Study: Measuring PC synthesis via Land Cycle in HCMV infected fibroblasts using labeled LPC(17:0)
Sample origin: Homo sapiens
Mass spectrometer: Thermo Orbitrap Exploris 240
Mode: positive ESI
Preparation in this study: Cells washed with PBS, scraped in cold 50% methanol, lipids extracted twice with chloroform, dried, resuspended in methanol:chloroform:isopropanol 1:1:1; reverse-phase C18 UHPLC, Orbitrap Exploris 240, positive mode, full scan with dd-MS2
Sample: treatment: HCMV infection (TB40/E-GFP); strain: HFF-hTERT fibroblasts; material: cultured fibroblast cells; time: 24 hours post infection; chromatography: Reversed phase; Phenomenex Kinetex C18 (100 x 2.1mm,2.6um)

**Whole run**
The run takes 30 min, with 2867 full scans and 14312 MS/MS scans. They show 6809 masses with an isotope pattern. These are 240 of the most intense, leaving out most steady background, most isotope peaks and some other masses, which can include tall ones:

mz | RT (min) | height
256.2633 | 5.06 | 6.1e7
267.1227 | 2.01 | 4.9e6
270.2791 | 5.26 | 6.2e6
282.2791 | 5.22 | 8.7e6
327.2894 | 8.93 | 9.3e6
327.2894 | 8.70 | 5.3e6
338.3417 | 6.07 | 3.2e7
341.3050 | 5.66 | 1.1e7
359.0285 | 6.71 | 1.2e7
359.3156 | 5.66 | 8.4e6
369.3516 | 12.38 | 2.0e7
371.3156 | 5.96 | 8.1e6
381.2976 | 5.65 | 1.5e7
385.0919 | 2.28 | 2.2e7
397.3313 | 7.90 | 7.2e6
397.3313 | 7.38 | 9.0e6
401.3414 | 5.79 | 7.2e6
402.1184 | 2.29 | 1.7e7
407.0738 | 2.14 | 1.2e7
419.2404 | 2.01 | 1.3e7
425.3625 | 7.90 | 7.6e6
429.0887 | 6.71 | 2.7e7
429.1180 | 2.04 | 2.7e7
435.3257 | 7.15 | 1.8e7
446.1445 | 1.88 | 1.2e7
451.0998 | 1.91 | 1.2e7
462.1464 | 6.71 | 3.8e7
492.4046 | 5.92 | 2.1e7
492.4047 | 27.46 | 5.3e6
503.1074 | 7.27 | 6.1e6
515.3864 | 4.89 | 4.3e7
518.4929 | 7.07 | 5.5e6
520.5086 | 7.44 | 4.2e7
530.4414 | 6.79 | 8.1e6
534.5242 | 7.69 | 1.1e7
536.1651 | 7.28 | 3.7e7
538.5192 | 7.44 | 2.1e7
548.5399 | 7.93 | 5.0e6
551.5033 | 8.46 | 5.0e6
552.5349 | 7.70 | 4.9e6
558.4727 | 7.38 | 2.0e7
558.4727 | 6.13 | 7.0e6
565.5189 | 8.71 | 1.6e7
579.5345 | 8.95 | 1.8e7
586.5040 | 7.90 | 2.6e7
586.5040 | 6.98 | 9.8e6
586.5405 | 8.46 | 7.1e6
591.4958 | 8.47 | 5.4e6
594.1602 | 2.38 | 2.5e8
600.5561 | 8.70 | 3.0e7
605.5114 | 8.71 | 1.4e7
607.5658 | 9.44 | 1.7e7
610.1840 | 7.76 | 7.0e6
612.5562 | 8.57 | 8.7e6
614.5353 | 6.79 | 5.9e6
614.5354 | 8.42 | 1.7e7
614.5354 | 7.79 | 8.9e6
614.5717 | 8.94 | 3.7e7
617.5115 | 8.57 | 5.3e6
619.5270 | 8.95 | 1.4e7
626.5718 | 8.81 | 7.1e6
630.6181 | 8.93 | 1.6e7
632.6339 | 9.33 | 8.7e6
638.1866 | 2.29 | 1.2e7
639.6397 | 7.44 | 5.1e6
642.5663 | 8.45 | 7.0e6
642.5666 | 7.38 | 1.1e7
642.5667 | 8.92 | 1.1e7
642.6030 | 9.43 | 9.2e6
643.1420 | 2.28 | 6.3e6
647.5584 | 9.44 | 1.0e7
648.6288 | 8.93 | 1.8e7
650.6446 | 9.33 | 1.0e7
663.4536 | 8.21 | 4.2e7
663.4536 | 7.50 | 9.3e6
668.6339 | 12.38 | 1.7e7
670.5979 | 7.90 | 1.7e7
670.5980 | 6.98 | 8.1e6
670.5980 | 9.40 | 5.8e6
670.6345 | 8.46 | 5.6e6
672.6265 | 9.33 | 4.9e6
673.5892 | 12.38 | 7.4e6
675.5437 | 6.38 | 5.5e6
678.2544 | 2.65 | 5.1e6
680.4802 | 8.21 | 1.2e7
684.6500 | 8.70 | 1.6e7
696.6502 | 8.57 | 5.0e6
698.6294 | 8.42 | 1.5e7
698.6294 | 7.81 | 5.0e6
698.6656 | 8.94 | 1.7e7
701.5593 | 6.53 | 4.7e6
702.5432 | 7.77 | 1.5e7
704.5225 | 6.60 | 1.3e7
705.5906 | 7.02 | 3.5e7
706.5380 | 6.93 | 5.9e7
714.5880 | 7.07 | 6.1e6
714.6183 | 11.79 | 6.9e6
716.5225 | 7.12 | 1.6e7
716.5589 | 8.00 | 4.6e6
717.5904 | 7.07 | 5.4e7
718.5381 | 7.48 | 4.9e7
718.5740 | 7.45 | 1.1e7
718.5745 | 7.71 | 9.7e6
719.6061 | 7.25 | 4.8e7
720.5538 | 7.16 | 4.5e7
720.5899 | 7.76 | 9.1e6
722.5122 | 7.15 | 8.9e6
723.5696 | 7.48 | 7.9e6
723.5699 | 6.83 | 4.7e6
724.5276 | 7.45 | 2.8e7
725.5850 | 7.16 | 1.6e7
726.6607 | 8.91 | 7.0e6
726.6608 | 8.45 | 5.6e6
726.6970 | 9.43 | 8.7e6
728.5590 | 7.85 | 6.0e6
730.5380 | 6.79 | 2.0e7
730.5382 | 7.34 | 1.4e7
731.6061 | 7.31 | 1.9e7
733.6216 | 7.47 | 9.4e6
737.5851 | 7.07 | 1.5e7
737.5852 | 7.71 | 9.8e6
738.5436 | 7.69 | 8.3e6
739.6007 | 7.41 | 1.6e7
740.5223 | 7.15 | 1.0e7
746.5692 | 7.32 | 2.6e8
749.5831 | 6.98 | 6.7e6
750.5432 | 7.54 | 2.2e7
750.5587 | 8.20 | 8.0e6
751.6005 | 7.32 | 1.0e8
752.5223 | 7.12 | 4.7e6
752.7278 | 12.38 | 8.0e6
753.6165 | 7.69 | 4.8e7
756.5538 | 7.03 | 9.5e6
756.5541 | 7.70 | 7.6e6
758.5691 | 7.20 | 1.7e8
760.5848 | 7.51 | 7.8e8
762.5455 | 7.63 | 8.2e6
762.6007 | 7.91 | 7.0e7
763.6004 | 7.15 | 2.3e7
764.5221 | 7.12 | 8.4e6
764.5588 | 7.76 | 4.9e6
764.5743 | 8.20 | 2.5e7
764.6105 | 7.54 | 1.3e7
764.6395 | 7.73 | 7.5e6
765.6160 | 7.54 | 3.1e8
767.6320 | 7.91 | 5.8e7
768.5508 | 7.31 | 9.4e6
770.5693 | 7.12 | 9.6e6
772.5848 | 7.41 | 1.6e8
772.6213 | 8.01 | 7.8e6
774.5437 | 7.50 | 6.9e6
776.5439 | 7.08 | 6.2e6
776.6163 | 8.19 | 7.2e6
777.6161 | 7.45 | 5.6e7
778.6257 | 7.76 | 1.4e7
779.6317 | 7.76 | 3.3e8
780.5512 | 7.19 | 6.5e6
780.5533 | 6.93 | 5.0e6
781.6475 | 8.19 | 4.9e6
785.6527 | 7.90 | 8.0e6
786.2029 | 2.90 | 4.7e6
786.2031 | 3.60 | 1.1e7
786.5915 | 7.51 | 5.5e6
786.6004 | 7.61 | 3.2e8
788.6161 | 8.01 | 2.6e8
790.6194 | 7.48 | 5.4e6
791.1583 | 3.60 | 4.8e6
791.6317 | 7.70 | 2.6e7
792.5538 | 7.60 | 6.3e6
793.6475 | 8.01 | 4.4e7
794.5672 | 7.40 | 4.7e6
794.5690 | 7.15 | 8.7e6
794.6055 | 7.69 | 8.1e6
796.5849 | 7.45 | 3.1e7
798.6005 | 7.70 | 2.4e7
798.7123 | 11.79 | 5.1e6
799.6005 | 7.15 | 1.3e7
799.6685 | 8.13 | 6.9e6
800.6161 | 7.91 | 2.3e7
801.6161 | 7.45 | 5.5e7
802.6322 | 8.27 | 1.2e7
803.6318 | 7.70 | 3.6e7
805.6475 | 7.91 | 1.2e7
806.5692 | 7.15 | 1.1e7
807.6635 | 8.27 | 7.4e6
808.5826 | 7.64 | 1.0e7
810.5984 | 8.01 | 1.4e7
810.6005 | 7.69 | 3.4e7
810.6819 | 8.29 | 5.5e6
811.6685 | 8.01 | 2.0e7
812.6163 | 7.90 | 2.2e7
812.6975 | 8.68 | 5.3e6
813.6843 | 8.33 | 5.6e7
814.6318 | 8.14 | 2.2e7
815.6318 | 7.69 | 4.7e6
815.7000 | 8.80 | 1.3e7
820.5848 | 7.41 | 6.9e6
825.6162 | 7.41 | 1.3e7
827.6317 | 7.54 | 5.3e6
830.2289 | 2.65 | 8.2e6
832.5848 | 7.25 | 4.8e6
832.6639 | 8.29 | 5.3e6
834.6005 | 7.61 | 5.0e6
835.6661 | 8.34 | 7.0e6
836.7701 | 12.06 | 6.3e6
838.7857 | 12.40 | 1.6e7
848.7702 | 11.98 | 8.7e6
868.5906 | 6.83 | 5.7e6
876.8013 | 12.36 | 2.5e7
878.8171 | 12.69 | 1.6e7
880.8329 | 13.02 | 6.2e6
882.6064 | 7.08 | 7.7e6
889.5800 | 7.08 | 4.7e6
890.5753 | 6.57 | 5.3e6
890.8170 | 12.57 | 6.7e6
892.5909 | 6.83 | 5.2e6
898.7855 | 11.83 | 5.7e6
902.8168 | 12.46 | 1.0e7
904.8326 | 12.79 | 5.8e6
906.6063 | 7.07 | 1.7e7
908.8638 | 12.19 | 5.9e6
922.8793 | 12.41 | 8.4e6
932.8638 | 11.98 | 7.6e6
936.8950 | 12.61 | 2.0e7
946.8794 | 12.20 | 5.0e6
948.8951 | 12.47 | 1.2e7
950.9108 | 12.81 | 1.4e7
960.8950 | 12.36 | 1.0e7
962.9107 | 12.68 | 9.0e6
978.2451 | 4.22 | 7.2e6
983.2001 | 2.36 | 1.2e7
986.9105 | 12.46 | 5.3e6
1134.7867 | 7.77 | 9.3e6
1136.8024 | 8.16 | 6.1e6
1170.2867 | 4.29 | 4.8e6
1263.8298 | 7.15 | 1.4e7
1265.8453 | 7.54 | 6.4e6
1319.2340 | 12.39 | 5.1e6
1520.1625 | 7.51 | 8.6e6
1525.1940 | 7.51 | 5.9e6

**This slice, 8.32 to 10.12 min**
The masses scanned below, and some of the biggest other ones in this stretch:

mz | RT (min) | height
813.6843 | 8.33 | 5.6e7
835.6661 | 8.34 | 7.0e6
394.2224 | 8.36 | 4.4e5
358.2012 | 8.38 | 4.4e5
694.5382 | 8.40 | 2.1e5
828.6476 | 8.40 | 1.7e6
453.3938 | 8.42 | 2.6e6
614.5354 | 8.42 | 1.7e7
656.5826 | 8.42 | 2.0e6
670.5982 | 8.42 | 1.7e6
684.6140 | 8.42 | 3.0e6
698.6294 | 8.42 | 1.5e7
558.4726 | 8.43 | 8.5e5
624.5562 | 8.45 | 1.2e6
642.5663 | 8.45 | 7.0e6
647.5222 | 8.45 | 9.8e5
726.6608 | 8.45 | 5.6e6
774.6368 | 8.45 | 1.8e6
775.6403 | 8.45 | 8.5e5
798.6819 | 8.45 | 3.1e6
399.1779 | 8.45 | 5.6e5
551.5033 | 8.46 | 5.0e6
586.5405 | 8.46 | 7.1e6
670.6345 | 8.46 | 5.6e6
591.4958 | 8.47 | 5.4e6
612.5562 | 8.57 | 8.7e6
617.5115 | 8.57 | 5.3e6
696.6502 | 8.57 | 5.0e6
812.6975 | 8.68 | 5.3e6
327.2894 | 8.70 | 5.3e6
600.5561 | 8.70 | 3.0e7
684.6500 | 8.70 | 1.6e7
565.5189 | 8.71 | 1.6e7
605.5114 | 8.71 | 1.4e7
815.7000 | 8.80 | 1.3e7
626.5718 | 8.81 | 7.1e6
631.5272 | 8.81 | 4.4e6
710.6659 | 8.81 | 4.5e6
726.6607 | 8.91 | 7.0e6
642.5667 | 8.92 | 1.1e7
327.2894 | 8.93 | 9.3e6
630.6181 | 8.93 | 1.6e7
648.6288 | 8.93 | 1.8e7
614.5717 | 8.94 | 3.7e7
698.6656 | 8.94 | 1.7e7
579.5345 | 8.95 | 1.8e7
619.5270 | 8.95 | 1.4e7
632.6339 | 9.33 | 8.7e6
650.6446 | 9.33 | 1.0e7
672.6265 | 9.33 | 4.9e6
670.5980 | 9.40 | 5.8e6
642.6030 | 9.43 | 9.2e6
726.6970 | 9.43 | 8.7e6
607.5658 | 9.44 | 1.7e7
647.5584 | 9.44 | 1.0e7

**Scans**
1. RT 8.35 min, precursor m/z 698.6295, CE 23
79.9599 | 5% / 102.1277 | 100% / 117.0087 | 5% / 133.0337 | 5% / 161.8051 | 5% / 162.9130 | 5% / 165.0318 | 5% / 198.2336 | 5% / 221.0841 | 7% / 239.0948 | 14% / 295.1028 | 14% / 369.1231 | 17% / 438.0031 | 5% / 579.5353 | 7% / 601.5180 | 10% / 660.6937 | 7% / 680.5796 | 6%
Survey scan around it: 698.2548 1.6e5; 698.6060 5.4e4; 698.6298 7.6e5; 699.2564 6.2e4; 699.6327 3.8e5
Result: Ion formula probably C42H84NO6+. This scan alone may not settle the call.
Assigned peaks: 579.5353 C37H71O4+ | 102.1277 C6H16N+

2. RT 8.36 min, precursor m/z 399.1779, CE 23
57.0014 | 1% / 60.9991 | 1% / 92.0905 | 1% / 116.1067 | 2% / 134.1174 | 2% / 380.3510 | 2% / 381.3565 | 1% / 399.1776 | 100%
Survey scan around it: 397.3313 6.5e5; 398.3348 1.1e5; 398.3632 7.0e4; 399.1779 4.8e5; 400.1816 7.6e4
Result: Ion formula probably C21H28NaO6+. Another ion of the same compound would help confirm this.

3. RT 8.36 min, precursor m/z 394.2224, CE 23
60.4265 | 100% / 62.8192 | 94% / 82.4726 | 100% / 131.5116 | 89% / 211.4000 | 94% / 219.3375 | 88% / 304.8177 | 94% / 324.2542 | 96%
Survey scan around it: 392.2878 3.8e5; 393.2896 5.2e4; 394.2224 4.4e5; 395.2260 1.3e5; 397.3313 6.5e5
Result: Ion formula probably C21H32NO6+. This scan alone may not settle the call.

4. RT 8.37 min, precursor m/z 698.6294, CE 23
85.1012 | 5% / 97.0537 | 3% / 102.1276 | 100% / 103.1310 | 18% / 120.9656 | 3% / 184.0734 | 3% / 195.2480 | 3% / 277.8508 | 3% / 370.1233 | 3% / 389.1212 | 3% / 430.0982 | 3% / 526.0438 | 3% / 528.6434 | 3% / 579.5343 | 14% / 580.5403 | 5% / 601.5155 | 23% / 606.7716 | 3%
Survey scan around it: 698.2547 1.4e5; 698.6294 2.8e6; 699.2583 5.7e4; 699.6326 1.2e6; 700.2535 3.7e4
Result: Ion formula probably C42H84NO6+.
Assigned peaks: 579.5343 C37H71O4+ | 102.1276 C6H16N+ | 85.1012 C6H13+

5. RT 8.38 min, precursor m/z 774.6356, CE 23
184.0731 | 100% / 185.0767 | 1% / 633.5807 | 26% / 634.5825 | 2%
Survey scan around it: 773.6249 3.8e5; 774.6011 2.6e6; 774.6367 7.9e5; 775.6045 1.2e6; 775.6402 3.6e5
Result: C44H89NO7P+; most likely C44H88NO7P as [M+H]+. No structure assigned. Class: Glycerophospholipids. This scan alone may not settle the call. The spectrum may be mixed.
Assigned peaks: 633.5807 C41H77O4+ | 184.0731 C5H15NO4P+

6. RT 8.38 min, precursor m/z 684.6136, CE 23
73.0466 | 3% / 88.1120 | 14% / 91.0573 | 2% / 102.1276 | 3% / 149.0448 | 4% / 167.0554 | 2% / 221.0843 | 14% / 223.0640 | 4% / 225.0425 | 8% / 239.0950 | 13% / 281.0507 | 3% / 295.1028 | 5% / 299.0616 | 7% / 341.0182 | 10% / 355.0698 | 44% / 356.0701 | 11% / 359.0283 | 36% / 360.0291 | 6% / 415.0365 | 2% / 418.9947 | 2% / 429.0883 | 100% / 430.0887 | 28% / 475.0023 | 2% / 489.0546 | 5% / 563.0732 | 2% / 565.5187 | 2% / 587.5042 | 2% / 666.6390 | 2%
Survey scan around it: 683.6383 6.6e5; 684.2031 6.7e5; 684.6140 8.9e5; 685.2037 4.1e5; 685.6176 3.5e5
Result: Reads as siloxane background ion. The spectrum may be mixed.

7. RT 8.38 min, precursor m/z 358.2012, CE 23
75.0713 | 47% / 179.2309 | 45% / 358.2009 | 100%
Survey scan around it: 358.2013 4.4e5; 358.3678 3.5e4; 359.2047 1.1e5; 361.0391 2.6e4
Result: Ion formula probably C21H28NO4+. This scan alone may not settle the call.

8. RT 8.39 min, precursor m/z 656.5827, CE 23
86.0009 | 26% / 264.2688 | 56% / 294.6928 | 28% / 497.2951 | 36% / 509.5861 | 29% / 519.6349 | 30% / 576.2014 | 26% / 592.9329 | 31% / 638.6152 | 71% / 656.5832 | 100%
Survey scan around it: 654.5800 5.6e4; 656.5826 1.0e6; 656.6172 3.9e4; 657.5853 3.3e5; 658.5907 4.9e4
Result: Ion formula C39H78NO6+; adduct and structure open. This scan alone may not settle the call. Some main peaks are unassigned, so the spectrum may be mixed.

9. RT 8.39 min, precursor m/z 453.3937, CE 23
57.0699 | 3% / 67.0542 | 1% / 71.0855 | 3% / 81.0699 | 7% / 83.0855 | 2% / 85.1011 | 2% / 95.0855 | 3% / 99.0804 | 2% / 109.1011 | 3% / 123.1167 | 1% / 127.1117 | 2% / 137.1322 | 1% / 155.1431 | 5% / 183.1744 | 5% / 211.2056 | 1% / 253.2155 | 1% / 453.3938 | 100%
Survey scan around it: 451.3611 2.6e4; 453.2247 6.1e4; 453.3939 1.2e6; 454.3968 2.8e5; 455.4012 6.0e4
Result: Ion formula probably C28H53O4+.
Assigned peaks: 453.3938 C28H53O4+ precursor | 253.2155 C16H29O2+ | 211.2056 C14H27O+ | 183.1744 C12H23O+ | 155.1431 C10H19O+ | 137.1322 C10H17+ | 127.1117 C8H15O+ | 123.1167 C9H15+ | 109.1011 C8H13+ | 99.0804 C6H11O+ | 95.0855 C7H11+ | 85.1011 C6H13+ | 83.0855 C6H11+ | 81.0699 C6H9+ | 71.0855 C5H11+ | 67.0542 C5H7+ | 57.0699 C4H9+

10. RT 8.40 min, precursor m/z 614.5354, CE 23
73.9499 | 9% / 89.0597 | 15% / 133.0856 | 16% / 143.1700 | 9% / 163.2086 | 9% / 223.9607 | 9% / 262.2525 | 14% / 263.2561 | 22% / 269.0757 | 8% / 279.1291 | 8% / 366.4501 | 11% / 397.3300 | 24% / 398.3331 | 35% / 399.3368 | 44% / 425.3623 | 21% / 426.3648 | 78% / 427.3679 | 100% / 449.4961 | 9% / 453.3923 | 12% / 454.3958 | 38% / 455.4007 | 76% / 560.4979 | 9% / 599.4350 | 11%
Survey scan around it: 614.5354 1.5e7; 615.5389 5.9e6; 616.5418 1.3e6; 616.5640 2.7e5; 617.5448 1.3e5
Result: Ion formula C36H72NO6+; adduct and structure open. This scan alone may not settle the call.

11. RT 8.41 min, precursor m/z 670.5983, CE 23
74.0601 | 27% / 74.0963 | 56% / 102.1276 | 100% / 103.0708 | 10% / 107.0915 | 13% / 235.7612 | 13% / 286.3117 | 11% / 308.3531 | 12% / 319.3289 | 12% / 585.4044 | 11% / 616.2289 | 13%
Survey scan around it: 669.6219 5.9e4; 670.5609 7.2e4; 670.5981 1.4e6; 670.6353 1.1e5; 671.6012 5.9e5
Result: Ion formula C40H80NO6+; adduct and structure open. Class: Glycerolipids. This scan alone may not settle the call.

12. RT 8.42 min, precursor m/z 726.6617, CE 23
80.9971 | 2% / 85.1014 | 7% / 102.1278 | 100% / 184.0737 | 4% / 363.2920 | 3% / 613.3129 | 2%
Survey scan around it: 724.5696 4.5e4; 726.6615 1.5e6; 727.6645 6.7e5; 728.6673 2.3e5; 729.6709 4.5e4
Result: Ion formula probably C44H88NO6+.
Assigned peaks: 85.1014 C6H13+

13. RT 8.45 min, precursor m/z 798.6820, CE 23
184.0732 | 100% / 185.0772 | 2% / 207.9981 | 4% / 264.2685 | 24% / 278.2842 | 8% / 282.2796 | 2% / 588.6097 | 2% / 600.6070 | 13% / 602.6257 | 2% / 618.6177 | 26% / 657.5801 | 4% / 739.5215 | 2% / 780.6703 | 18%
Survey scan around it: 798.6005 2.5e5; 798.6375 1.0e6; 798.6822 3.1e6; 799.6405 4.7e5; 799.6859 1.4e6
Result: Losses from the precursor: H2O to 780.6703, C6H12O6 to 618.6177.

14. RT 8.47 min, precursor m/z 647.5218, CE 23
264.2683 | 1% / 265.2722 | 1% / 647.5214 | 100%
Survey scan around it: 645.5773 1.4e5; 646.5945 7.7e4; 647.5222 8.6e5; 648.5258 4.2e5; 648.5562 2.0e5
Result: Ion formula C38H72NaO6+; adduct and structure open. Another ion of the same compound would help confirm this.

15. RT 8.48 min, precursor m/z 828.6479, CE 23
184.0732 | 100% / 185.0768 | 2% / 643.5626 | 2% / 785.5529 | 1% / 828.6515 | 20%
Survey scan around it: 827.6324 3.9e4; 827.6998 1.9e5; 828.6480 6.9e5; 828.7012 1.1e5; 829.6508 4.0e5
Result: C47H91NO8P+; most likely C47H90NO8P as [M+H]+. No structure assigned. Class: Glycerophospholipids.
Assigned peaks: 828.6515 C47H91NO8P+ precursor | 184.0732 C5H15NO4P+

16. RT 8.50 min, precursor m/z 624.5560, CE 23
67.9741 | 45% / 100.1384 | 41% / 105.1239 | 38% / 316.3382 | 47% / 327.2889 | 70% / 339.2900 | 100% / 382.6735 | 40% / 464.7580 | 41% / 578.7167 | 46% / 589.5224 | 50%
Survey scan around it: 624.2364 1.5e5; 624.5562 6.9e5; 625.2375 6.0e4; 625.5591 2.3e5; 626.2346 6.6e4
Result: C38H74NO5+; most likely C38H70O5 as [M+NH4]+. No structure assigned. Some main peaks are unassigned, so the spectrum may be mixed.

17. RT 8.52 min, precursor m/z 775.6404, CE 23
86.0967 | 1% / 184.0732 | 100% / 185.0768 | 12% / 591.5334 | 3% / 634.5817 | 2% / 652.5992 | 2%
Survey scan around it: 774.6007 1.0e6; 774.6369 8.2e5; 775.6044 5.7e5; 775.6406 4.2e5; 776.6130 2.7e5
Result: [M+H]+ of PC O-36:1, C44H88NO7P. What was isolated is the M+1 isotope of that ion. The spectrum may be mixed.

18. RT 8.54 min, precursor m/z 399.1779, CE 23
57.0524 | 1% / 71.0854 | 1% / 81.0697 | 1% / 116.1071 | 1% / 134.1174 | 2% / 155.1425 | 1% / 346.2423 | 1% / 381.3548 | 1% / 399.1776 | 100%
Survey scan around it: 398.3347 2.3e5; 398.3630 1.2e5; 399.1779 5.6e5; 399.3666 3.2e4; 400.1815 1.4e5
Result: Ion formula probably C21H28NaO6+. Another ion of the same compound would help confirm this.

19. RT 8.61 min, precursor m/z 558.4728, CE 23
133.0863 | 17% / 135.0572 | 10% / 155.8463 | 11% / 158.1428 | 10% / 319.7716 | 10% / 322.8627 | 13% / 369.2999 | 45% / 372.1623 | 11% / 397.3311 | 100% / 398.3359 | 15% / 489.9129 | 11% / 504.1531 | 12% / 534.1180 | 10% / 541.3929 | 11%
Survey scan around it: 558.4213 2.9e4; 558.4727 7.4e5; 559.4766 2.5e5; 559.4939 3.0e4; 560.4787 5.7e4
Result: Ion formula probably C32H64NO6+.
Assigned peaks: 397.3311 C24H45O4+ | 369.2999 C22H41O4+

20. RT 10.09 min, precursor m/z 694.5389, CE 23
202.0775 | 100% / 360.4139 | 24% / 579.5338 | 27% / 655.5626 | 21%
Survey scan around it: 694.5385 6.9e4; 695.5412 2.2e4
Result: Ion formula probably C39H77KNO6+. Another ion of the same compound would help confirm this.

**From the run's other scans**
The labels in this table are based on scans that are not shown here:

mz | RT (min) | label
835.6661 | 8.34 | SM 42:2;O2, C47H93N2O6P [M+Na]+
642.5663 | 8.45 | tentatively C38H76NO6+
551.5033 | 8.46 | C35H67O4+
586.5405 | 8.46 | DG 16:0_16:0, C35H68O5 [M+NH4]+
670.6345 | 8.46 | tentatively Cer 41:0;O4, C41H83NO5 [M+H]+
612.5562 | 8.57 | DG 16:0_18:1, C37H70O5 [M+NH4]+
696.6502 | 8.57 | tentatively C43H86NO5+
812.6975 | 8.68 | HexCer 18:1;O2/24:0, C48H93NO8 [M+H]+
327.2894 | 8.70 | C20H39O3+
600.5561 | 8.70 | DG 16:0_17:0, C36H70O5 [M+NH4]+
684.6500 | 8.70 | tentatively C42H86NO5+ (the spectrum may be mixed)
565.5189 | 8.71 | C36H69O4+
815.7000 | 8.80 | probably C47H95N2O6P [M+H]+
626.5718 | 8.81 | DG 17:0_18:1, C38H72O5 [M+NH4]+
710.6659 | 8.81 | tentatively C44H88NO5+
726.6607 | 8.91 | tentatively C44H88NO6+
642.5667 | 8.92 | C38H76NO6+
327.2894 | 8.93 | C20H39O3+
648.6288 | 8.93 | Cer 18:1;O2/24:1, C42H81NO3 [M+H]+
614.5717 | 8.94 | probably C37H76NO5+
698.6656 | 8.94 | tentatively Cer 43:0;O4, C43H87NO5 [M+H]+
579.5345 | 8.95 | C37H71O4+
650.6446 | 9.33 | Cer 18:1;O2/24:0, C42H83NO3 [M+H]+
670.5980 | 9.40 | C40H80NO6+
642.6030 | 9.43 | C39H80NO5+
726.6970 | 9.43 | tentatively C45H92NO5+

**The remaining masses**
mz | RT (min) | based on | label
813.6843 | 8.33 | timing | probably [M+H]+ of the molecule that gives 835.6661 (SM 42:2;O2)
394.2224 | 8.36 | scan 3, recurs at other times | tentatively C21H32NO6+ (perhaps background, or a peak's tail)
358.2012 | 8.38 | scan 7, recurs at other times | tentatively C21H28NO4+ (perhaps background, or a peak's tail)
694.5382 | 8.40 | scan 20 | tentatively C39H77KNO6+
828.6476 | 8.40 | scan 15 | probably C47H90NO8P [M+H]+
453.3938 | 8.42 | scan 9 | tentatively C28H53O4+
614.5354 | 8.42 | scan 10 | probably C36H72NO6+
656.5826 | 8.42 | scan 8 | probably C39H78NO6+ (the spectrum may be mixed)
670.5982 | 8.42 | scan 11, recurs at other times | probably C40H80NO6+ (perhaps background, or a peak's tail)
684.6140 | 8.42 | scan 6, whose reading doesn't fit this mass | unlabelled
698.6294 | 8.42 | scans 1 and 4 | tentatively C42H84NO6+
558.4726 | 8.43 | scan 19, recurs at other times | tentatively C32H64NO6+ (perhaps background, or a peak's tail)
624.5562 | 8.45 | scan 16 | probably C38H70O5 [M+NH4]+ (the spectrum may be mixed)
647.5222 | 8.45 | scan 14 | probably C38H72NaO6+
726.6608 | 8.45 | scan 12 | tentatively C44H88NO6+
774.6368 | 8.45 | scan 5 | probably C44H88NO7P [M+H]+ (the spectrum may be mixed)
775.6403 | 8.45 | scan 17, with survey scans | probably an isotope peak of 774.6368
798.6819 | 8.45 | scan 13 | unlabelled
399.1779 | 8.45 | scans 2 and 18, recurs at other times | tentatively C21H28NaO6+ (perhaps background, or a peak's tail)
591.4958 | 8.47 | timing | probably [M+Na]+ of the molecule that gives 586.5405 (DG 16:0_16:0)
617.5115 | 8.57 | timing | probably [M+Na]+ of the molecule that gives 612.5562 (DG 16:0_18:1)
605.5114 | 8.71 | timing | probably [M+Na]+ of the molecule that gives 600.5561 (DG 16:0_17:0)
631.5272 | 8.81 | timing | probably [M+Na]+ of the molecule that gives 626.5718 (DG 17:0_18:1)
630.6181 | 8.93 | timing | probably [M+H-H2O]+ of the molecule that gives 648.6288 (Cer 18:1;O2/24:1)
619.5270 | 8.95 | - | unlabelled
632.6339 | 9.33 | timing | probably [M+H-H2O]+ of the molecule that gives 650.6446 (Cer 18:1;O2/24:0)
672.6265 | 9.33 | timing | probably [M+Na]+ of the molecule that gives 650.6446 (Cer 18:1;O2/24:0)
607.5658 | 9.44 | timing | probably [M+H-H2O]+ of the molecule that gives 642.6030 (C39H76O5)
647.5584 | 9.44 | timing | probably [M+Na]+ of the molecule that gives 642.6030 (C39H76O5)

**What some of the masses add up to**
- At 8.34 min, 2 masses probably come from one molecule, SM 42:2;O2 (C47H93N2O6P): 835.6661 [M+Na]+ and 813.6843 [M+H]+.
- At 8.46 min, 2 masses probably come from one molecule, DG 16:0_16:0 (C35H68O5): 586.5405 [M+NH4]+ and 591.4958 [M+Na]+.
- At 8.57 min, 2 masses probably come from one molecule, DG 16:0_18:1 (C37H70O5): 612.5562 [M+NH4]+ and 617.5115 [M+Na]+.
- At 8.70 min, 2 masses probably come from one molecule, DG 16:0_17:0 (C36H70O5): 600.5561 [M+NH4]+ and 605.5114 [M+Na]+.
- At 8.81 min, 2 masses probably come from one molecule, DG 17:0_18:1 (C38H72O5): 626.5718 [M+NH4]+ and 631.5272 [M+Na]+.
- At 8.93 min, 2 masses probably come from one molecule, Cer 18:1;O2/24:1 (C42H81NO3): 648.6288 [M+H]+ and 630.6181 [M+H-H2O]+.
- At 9.33 min, 3 masses probably come from one molecule, Cer 18:1;O2/24:0 (C42H83NO3): 650.6446 [M+H]+, 672.6265 [M+Na]+ and 632.6339 [M+H-H2O]+.
- At 9.43 min, 3 masses probably come from one molecule, C39H76O5: 642.6030 [M+NH4]+, 647.5584 [M+Na]+ and 607.5658 [M+H-H2O]+.